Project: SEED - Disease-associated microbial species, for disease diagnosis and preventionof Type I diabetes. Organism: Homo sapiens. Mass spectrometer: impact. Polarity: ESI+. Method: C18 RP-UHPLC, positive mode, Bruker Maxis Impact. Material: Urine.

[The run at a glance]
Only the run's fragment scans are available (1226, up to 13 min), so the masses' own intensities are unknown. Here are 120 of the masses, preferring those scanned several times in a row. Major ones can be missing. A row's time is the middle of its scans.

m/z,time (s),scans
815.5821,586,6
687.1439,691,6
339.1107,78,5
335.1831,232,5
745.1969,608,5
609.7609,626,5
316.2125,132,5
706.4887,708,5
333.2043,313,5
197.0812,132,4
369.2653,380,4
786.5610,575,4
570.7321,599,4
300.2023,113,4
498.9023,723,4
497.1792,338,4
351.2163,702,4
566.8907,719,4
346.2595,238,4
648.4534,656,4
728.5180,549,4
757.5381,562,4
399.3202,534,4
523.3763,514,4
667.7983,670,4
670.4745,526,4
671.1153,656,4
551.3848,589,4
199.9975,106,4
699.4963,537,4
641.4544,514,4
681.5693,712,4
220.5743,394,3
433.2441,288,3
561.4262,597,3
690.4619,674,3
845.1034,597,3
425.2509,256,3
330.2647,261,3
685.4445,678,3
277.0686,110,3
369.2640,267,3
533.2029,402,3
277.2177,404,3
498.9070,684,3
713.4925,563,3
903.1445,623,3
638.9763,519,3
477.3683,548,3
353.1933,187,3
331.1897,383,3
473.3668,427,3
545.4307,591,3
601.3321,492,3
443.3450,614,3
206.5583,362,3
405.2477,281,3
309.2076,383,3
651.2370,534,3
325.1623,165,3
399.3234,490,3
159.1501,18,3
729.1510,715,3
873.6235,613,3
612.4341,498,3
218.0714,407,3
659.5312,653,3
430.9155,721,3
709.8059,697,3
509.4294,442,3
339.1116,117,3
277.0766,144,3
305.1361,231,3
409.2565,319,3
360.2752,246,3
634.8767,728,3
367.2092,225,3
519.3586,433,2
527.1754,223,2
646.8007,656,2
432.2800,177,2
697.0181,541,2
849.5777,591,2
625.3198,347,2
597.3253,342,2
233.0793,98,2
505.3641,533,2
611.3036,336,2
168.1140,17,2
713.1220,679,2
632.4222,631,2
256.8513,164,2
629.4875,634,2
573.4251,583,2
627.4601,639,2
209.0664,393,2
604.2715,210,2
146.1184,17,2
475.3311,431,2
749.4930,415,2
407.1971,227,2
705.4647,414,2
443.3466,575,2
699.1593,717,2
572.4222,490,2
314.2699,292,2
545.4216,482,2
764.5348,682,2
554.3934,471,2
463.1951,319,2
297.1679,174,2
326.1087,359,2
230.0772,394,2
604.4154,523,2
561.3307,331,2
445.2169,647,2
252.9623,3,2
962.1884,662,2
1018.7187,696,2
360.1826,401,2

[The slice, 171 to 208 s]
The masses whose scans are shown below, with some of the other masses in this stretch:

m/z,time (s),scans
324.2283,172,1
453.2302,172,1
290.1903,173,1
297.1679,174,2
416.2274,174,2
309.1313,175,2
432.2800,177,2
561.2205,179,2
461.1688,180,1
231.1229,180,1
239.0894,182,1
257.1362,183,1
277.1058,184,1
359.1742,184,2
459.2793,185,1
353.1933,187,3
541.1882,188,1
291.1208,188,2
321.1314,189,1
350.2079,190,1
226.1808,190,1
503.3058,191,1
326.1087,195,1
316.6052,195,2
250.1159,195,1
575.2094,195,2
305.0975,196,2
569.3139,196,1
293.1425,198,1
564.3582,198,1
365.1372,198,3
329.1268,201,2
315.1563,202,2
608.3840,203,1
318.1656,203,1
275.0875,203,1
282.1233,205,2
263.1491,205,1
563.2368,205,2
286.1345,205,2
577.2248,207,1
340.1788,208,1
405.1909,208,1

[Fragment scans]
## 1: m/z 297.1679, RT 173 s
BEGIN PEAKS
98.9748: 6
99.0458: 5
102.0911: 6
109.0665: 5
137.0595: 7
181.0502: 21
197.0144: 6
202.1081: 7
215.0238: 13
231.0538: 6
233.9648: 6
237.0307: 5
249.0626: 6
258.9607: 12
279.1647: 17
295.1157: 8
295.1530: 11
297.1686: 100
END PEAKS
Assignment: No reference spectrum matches. No formula scored well. Fragments with one fitting formula: 109.0665 C7H9O+, 99.0458 C5H7O2+.

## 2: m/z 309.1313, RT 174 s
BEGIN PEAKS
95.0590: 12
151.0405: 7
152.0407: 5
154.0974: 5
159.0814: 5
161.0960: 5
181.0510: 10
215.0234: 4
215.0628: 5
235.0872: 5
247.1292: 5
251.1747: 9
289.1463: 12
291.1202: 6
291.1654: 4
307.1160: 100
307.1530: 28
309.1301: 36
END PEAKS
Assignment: Tentative composition C14H22NaO6+. The call may need more than this one scan.

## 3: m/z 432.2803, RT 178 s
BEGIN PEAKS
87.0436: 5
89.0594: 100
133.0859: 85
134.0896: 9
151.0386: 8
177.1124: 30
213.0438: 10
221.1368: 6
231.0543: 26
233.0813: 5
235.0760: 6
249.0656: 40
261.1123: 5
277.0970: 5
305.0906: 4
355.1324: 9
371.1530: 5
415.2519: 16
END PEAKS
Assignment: Likely Nonaethylene glycol, OCCOCCOCCOCCOCCOCCOCCOCCOCCO (C18H38O10, [M+NH4]+). Class: Organooxygen compounds.
Annotated peaks: 87.0436 = C4H7O2+; 89.0594 = C4H9O2+ (*CCOCCO); 133.0859 = C6H13O3+ (*CCOCCOCCO); 151.0386 = C8H7O3+; 177.1124 = C8H17O4+ (*CCOCCOCCOCCO); 221.1368 = C10H21O5+ (*CCOCCOCCOCCOCCO); 415.2519 = C18H39O10+
Chance of each structure for C18H38O10 [M+NH4]+: Nonaethylene glycol, OCCOCCOCCOCCOCCOCCOCCOCCOCCO (0.86); none of these (0.14)

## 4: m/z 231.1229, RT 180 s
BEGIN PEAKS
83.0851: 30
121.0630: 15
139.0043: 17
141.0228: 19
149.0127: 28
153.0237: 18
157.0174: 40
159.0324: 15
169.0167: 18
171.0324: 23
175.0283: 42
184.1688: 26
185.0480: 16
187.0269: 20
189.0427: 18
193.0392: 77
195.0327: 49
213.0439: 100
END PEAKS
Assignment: Tentative composition C11H19O5+. A better scan would help confirm this. Some main peaks are unassigned, so the spectrum may be mixed.

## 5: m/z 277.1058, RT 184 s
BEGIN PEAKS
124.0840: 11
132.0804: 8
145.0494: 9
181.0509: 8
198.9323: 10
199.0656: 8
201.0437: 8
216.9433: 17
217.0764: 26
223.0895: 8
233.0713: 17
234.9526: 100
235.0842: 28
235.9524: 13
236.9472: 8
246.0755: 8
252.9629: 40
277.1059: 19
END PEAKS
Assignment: Tentative composition C15H17O5+. A better scan would help confirm this. Some main peaks are unassigned, so the spectrum may be mixed.

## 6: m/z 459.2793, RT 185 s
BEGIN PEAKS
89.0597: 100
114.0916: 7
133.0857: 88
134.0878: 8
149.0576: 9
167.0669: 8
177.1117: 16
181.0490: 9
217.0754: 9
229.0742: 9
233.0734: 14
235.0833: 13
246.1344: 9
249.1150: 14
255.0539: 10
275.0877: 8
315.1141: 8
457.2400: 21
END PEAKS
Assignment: Likely decaethylene glycol, OCCOCCOCCOCCOCCOCCOCCOCCOCCOCCO (C20H42O11, [M+H]+). A better scan would help confirm this.
Annotated peaks: 89.0597 = C4H9O2+ (*CCOCCO); 133.0857 = C6H13O3+ (*CCOCCOCCO); 177.1117 = C8H17O4+ (*CCOCCOCCOCCO); 181.0490 = C9H9O4+; 235.0833 = C9H15O7+; 249.1150 = C14H17O4+
Chance of each structure for C20H42O11 [M+H]+: decaethylene glycol, OCCOCCOCCOCCOCCOCCOCCOCCOCCOCCO (0.76); none of these (0.24)

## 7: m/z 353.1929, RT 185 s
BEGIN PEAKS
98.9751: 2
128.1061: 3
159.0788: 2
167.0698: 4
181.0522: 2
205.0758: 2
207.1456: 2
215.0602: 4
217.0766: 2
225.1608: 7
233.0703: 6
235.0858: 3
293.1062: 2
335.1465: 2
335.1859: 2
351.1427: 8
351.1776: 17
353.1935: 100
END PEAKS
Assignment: Tentative composition C17H30NaO6+. The call may need more than this one scan.

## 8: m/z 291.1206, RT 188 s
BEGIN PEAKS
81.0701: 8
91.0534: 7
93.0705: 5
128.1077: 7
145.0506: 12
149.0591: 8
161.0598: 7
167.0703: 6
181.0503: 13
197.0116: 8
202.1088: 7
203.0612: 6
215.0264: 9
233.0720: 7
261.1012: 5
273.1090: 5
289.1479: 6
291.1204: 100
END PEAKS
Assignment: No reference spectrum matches. No formula scored well. Losses from the precursor: H2O to 273.1090.

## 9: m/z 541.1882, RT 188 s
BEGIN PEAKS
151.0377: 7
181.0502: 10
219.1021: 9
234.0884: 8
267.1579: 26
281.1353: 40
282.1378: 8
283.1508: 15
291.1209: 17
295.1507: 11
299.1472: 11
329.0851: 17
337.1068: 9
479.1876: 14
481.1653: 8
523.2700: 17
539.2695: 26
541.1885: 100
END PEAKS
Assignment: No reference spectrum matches. No formula scored well. Losses from the precursor: C2H4O2 to 481.1653.

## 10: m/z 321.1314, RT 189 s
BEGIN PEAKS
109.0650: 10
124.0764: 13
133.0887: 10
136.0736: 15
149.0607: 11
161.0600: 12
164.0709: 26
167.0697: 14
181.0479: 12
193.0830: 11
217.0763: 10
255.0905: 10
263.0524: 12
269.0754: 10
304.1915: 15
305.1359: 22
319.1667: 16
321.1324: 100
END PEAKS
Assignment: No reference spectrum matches. No formula scored well.

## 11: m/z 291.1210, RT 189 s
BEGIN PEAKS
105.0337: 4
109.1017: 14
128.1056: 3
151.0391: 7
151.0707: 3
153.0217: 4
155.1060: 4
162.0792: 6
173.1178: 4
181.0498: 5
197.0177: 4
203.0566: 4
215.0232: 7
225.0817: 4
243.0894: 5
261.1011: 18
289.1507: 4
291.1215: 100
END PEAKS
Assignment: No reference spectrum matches. No formula scored well. Losses from the precursor: C5H7NO3 to 162.0792.

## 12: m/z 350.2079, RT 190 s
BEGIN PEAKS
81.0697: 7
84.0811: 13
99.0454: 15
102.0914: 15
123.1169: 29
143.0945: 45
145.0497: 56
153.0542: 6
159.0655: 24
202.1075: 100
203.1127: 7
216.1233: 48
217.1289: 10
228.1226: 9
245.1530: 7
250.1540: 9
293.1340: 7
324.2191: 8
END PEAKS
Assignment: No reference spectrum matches. Tentative formulas, best first: C18H28N3O4+ 0.22. Fragments with one fitting formula: 84.0811 C5H10N+.

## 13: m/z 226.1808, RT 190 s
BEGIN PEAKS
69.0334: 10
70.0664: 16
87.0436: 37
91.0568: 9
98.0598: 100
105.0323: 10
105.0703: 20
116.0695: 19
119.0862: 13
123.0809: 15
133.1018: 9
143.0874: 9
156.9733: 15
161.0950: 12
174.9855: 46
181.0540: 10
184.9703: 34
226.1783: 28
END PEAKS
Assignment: Likely formula C13H23NO2 ([M+H]+, ion C13H24NO2+).
Annotated peaks: 69.0334 = C4H5O+; 70.0664 = C4H8N+; 87.0436 = C4H7O2+; 98.0598 = C5H8NO+; 105.0323 = C7H5O+; 105.0703 = C8H9+; 116.0695 = C5H10NO2+; 119.0862 = C9H11+; 123.0809 = C8H11O+; 133.1018 = C10H13+; 226.1783 = C13H24NO2+ (precursor)

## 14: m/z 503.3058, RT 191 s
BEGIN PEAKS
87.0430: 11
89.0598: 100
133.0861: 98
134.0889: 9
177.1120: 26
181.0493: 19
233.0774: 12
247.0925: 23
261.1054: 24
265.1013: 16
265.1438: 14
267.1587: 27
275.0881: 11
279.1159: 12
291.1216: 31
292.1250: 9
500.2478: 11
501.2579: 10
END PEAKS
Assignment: Likely undecaethylene glycol, OCCOCCOCCOCCOCCOCCOCCOCCOCCOCCOCCO (C22H46O12, [M+H]+). Class: Organooxygen compounds.
Annotated peaks: 87.0430 = C4H7O2+; 89.0598 = C4H9O2+ (*CCOCCO); 133.0861 = C6H13O3+ (*CCOCCOCCO); 177.1120 = C8H17O4+ (*CCOCCOCCOCCO); 181.0493 = C9H9O4+; 265.1438 = C15H21O4+; 267.1587 = C15H23O4+
Chance of each structure for C22H46O12 [M+H]+: undecaethylene glycol, OCCOCCOCCOCCOCCOCCOCCOCCOCCOCCOCCO (0.85); none of these (0.15)

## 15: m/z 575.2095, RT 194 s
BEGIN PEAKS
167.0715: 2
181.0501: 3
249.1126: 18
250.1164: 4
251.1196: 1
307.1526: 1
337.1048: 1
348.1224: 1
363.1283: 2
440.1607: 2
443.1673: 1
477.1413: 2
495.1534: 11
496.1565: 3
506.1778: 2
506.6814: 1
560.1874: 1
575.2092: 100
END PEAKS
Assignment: [M+Na]+ of C27H36O12; probably Lyoniside, COc1cc(C2c3c(cc(OC)c(O)c3OC)CC(CO)C2COC2OCC(O)C(O)C2O)cc(OC)c1O or a near isomer.
Annotated peaks: 167.0715 = C9H11O3+; 181.0501 = C9H9O4+; 337.1048 = C18H18NaO5+; 443.1673 = C22H28NaO8+; 575.2092 = C27H36NaO12+ (precursor)
Chance of each structure for C27H36O12 [M+Na]+: Lyoniside, COc1cc(C2c3c(cc(OC)c(O)c3OC)CC(CO)C2COC2OCC(O)C(O)C2O)cc(OC)c1O (0.25); COc1cc(C2c3c(cc(OC)c(OC4OCC(O)C(O)C4O)c3OC)CC(CO)C2CO)cc(OC)c1O (0.05); none of these (0.70)

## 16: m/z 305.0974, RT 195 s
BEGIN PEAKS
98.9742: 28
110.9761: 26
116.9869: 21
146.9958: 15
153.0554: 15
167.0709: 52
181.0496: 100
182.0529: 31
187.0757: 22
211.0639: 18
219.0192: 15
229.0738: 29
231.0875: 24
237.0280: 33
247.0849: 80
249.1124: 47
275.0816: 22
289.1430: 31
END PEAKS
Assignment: Likely calcium adduct ion: CaC11H23NO4S+.

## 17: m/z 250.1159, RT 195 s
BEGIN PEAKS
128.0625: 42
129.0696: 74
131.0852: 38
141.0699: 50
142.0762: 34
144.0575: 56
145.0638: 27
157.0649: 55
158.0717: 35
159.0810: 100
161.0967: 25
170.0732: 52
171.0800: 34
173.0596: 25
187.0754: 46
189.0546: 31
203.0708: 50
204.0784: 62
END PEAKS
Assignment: Tentative composition C14H17O4+. What was isolated is the M+1 isotope of that ion.

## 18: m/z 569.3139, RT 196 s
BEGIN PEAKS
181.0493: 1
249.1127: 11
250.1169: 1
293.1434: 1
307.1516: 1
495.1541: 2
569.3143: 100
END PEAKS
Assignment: [M+Na]+ of C24H50O13; best candidate, uncertain: dodecaethylene glycol, OCCOCCOCCOCCOCCOCCOCCOCCOCCOCCOCCOCCO. Class: Organooxygen compounds. Another ion of the same compound would help confirm this.

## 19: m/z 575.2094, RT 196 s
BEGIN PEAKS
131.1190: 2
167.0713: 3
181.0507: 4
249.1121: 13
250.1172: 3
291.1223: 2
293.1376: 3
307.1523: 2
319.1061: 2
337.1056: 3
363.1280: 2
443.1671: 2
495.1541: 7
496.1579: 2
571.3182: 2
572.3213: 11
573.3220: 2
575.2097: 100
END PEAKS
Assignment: [M+Na]+ of C27H36O12; probably Lyoniside, COc1cc(C2c3c(cc(OC)c(O)c3OC)CC(CO)C2COC2OCC(O)C(O)C2O)cc(OC)c1O or a near isomer.
Annotated peaks: 167.0713 = C9H11O3+; 181.0507 = C9H9O4+; 319.1061 = C13H19O9+; 337.1056 = C18H18NaO5+; 443.1671 = C22H28NaO8+; 495.1541 = C23H27O12+; 575.2097 = C27H36NaO12+ (precursor)
Chance of each structure for C27H36O12 [M+Na]+: Lyoniside, COc1cc(C2c3c(cc(OC)c(O)c3OC)CC(CO)C2COC2OCC(O)C(O)C2O)cc(OC)c1O (0.47); COc1cc(C2c3c(cc(OC)c(OC4OCC(O)C(O)C4O)c3OC)CC(CO)C2CO)cc(OC)c1O (0.12); none of these (0.41)

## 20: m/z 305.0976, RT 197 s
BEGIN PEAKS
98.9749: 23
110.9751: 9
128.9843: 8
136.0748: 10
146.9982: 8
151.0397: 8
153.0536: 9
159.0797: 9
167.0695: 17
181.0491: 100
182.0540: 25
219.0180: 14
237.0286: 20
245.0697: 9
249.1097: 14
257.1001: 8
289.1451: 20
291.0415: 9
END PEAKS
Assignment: Likely calcium adduct ion: CaC11H23NO4S+.

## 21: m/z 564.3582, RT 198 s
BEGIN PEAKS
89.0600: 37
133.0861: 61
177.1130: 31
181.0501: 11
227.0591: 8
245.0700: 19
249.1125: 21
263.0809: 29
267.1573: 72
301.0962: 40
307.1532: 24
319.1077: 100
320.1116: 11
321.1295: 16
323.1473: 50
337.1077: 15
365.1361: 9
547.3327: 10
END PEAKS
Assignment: Appears at about the same time as scan 18, and the two masses fit one molecule, C24H50O13, as [M+Na]+ there and [M+NH4]+ here. The ion is then C24H54NO13+.
Annotated peaks: 89.0600 = C4H9O2+; 133.0861 = C6H13O3+; 177.1130 = C8H17O4+; 181.0501 = C9H9O4+; 249.1125 = C14H17O4+; 267.1573 = C15H23O4+; 307.1532 = C17H23O5+; 547.3327 = C24H51O13+

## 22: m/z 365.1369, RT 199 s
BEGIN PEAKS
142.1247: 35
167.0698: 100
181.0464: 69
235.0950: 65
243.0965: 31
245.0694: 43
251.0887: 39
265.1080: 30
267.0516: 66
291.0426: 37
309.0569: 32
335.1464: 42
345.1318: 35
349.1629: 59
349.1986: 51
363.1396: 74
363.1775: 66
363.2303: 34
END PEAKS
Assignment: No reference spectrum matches. No formula scored well. Losses from the precursor: HF to 345.1318. Fragments with one fitting formula: 142.1247 C8H16NO+.

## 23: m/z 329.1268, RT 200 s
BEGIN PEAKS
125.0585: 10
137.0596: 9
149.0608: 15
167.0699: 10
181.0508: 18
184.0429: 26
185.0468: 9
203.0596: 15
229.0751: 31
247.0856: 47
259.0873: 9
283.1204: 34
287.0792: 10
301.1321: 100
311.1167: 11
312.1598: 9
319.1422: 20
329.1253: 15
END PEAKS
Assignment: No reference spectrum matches. Tentative formulas, best first: C13H21N4O4S+ 0.12; C16H17N4O4+ 0.11. Losses from the precursor: H2O to 311.1167, CO to 301.1321, CH2O2 to 283.1204, C6H12O6 to 149.0608.

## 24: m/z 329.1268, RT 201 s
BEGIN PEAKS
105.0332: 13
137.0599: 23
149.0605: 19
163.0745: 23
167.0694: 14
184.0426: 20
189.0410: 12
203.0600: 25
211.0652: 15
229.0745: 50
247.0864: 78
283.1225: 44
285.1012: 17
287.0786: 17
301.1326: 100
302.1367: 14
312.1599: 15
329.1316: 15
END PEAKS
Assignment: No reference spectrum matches. Tentative formulas, best first: C13H21N4O4S+ 0.10. Losses from the precursor: CO to 301.1326, C3H6 to 287.0786, CH2O2 to 283.1225, C6H12O6 to 149.0605.

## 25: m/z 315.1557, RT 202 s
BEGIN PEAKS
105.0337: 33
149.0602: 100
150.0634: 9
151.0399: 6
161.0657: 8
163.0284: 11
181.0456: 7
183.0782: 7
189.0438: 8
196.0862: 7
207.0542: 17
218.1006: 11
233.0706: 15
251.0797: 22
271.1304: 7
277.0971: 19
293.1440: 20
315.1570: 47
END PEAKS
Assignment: Tentative composition C17H24NaO4+.
Annotated peaks: 105.0337 = C7H5O+; 149.0602 = C9H9O2+; 151.0399 = C8H7O3+; 181.0456 = C7H10NaO4+; 183.0782 = C11H12NaO+; 315.1570 = C17H24NaO4+ (precursor)
Chance of each structure for C17H24O4 [M+Na]+: 2-octanoyloxyethyl benzoate, CCCCCCCC(=O)OCCOC(=O)c1ccccc1 (0.19); 2-(2-ethylhexanoyloxy)ethyl benzoate, CCCCC(CC)C(=O)OCCOC(=O)c1ccccc1 (0.06); none of these (0.75)

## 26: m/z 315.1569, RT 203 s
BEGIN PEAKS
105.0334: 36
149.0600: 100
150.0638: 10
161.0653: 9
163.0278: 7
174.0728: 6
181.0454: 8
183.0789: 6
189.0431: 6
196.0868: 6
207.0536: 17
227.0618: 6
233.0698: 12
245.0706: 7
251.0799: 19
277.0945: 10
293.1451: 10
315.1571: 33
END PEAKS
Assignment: Tentative composition C19H23O4+.
Annotated peaks: 105.0334 = C7H5O+; 149.0600 = C9H9O2+; 183.0789 = C13H11O+; 315.1571 = C19H23O4+ (precursor)

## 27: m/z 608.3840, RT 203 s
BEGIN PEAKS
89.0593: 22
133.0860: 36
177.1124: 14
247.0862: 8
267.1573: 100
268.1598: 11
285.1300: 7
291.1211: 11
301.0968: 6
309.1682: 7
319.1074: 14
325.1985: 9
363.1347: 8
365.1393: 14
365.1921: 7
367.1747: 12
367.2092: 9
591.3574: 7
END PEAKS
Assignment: [M+NH4]+ of C26H54O14; best candidate, uncertain: HO-PEG13-OH, OCCOCCOCCOCCOCCOCCOCCOCCOCCOCCOCCOCCOCCO.
Annotated peaks: 89.0593 = C4H9O2+; 133.0860 = C6H13O3+; 177.1124 = C8H17O4+; 267.1573 = C15H23O4+; 285.1300 = C21H17O+; 291.1211 = C16H19O5+; 309.1682 = C17H25O5+; 591.3574 = C26H55O14+
Chance of each structure for C26H54O14 [M+NH4]+: HO-PEG13-OH, OCCOCCOCCOCCOCCOCCOCCOCCOCCOCCOCCOCCOCCO (0.65); none of these (0.35)

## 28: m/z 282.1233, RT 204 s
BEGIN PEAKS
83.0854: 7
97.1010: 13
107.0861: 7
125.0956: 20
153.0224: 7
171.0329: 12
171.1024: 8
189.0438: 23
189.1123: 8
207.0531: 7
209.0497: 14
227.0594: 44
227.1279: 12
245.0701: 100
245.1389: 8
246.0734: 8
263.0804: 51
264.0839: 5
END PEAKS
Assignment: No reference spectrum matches. Tentative formulas, best first: C16H16N3O2+ 0.15. Fragments with one fitting formula: 97.1010 C7H13+, 83.0854 C6H11+.

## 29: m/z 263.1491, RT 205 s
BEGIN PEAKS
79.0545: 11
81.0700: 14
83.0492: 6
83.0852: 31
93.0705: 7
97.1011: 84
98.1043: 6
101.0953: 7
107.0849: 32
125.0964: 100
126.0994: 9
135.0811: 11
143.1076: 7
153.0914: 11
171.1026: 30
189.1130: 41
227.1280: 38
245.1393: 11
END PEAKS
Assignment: Tentative: MG 9:1;O2 (C12H22O6, [M+H]+). (monoacylglycerol).
Annotated peaks: 79.0545 = C6H7+; 81.0700 = C6H9+; 83.0492 = C5H7O+; 83.0852 = C6H11+; 93.0705 = C7H9+; 97.1011 = C7H13+; 107.0849 = C8H11+; 125.0964 = C8H13O+; 135.0811 = C9H11O+; 143.1076 = C8H15O2+; 153.0914 = C9H13O2+; 171.1026 = C9H15O3+; 189.1130 = C9H17O4+; 227.1280 = C12H19O4+; 245.1393 = C12H21O5+

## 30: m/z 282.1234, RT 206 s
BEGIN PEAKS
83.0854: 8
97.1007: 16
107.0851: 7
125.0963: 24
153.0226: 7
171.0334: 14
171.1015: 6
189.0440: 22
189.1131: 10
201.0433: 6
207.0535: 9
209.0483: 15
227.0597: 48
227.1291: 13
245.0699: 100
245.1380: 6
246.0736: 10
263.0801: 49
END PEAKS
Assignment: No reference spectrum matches. Tentative formulas, best first: C16H16N3O2+ 0.46. Fragments with one fitting formula: 97.1007 C7H13+, 83.0854 C6H11+.

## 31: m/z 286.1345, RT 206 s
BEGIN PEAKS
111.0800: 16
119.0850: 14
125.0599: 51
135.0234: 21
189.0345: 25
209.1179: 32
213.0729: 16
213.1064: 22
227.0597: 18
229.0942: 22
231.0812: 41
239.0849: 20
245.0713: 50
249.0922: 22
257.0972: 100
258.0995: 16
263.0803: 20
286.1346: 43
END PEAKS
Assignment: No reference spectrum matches. No formula scored well. Losses from the precursor: C3H9N to 227.0597.

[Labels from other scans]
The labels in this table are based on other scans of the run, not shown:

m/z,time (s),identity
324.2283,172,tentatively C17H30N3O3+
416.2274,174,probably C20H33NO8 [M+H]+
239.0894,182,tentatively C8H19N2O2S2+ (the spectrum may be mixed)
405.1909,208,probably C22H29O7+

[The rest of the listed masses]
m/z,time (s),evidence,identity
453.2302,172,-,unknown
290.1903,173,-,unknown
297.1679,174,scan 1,unknown
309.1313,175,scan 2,tentatively C14H22NaO6+
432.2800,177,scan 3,"likely Nonaethylene glycol, C18H38O10 [M+NH4]+, usually a lab contaminant"
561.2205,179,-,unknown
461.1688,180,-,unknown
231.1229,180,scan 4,tentatively C11H19O5+ (the spectrum may be mixed)
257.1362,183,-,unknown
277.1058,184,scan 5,tentatively C15H17O5+ (the spectrum may be mixed)
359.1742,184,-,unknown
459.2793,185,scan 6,"likely decaethylene glycol, C20H42O11 [M+H]+, usually a lab contaminant"
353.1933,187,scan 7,tentatively C17H30NaO6+
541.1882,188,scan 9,unknown
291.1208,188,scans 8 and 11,unknown
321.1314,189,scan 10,unknown
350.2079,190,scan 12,unknown
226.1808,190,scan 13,probably C13H23NO2 [M+H]+
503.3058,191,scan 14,"likely undecaethylene glycol, C22H46O12 [M+H]+, usually a lab contaminant"
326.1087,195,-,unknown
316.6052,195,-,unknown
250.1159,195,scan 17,perhaps an isotope peak of C14H17O4+
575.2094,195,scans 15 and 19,"likely Lyoniside or an isomer, C27H36O12 [M+Na]+"
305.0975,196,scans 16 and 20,probably a calcium adduct ion
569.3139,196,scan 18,"tentatively dodecaethylene glycol, C24H50O13 [M+Na]+, usually a lab contaminant"
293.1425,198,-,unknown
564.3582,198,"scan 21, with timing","probably [M+NH4]+ of the molecule that gives 569.3139 (tentatively dodecaethylene glycol), usually a lab contaminant"
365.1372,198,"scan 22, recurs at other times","unknown (perhaps background, or a peak's tail)"
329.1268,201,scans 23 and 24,unknown
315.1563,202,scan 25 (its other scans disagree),tentatively C17H24NaO4+
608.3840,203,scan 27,"tentatively HO-PEG13-OH, C26H54O14 [M+NH4]+, usually a lab contaminant"
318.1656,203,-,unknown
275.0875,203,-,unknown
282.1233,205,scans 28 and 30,unknown
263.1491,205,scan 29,"tentatively MG 9:1;O2 or an isomer, C12H22O6 [M+H]+"
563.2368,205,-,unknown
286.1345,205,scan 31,unknown
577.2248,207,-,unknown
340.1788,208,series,"probably a PEG-type polymer or detergent, in a series 44.026 Da apart in neutral mass"

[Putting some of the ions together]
- At 196 s, 2 masses probably come from one molecule, tentatively dodecaethylene glycol (C24H50O13), usually a lab contaminant: 569.3139 [M+Na]+ and 564.3582 [M+NH4]+.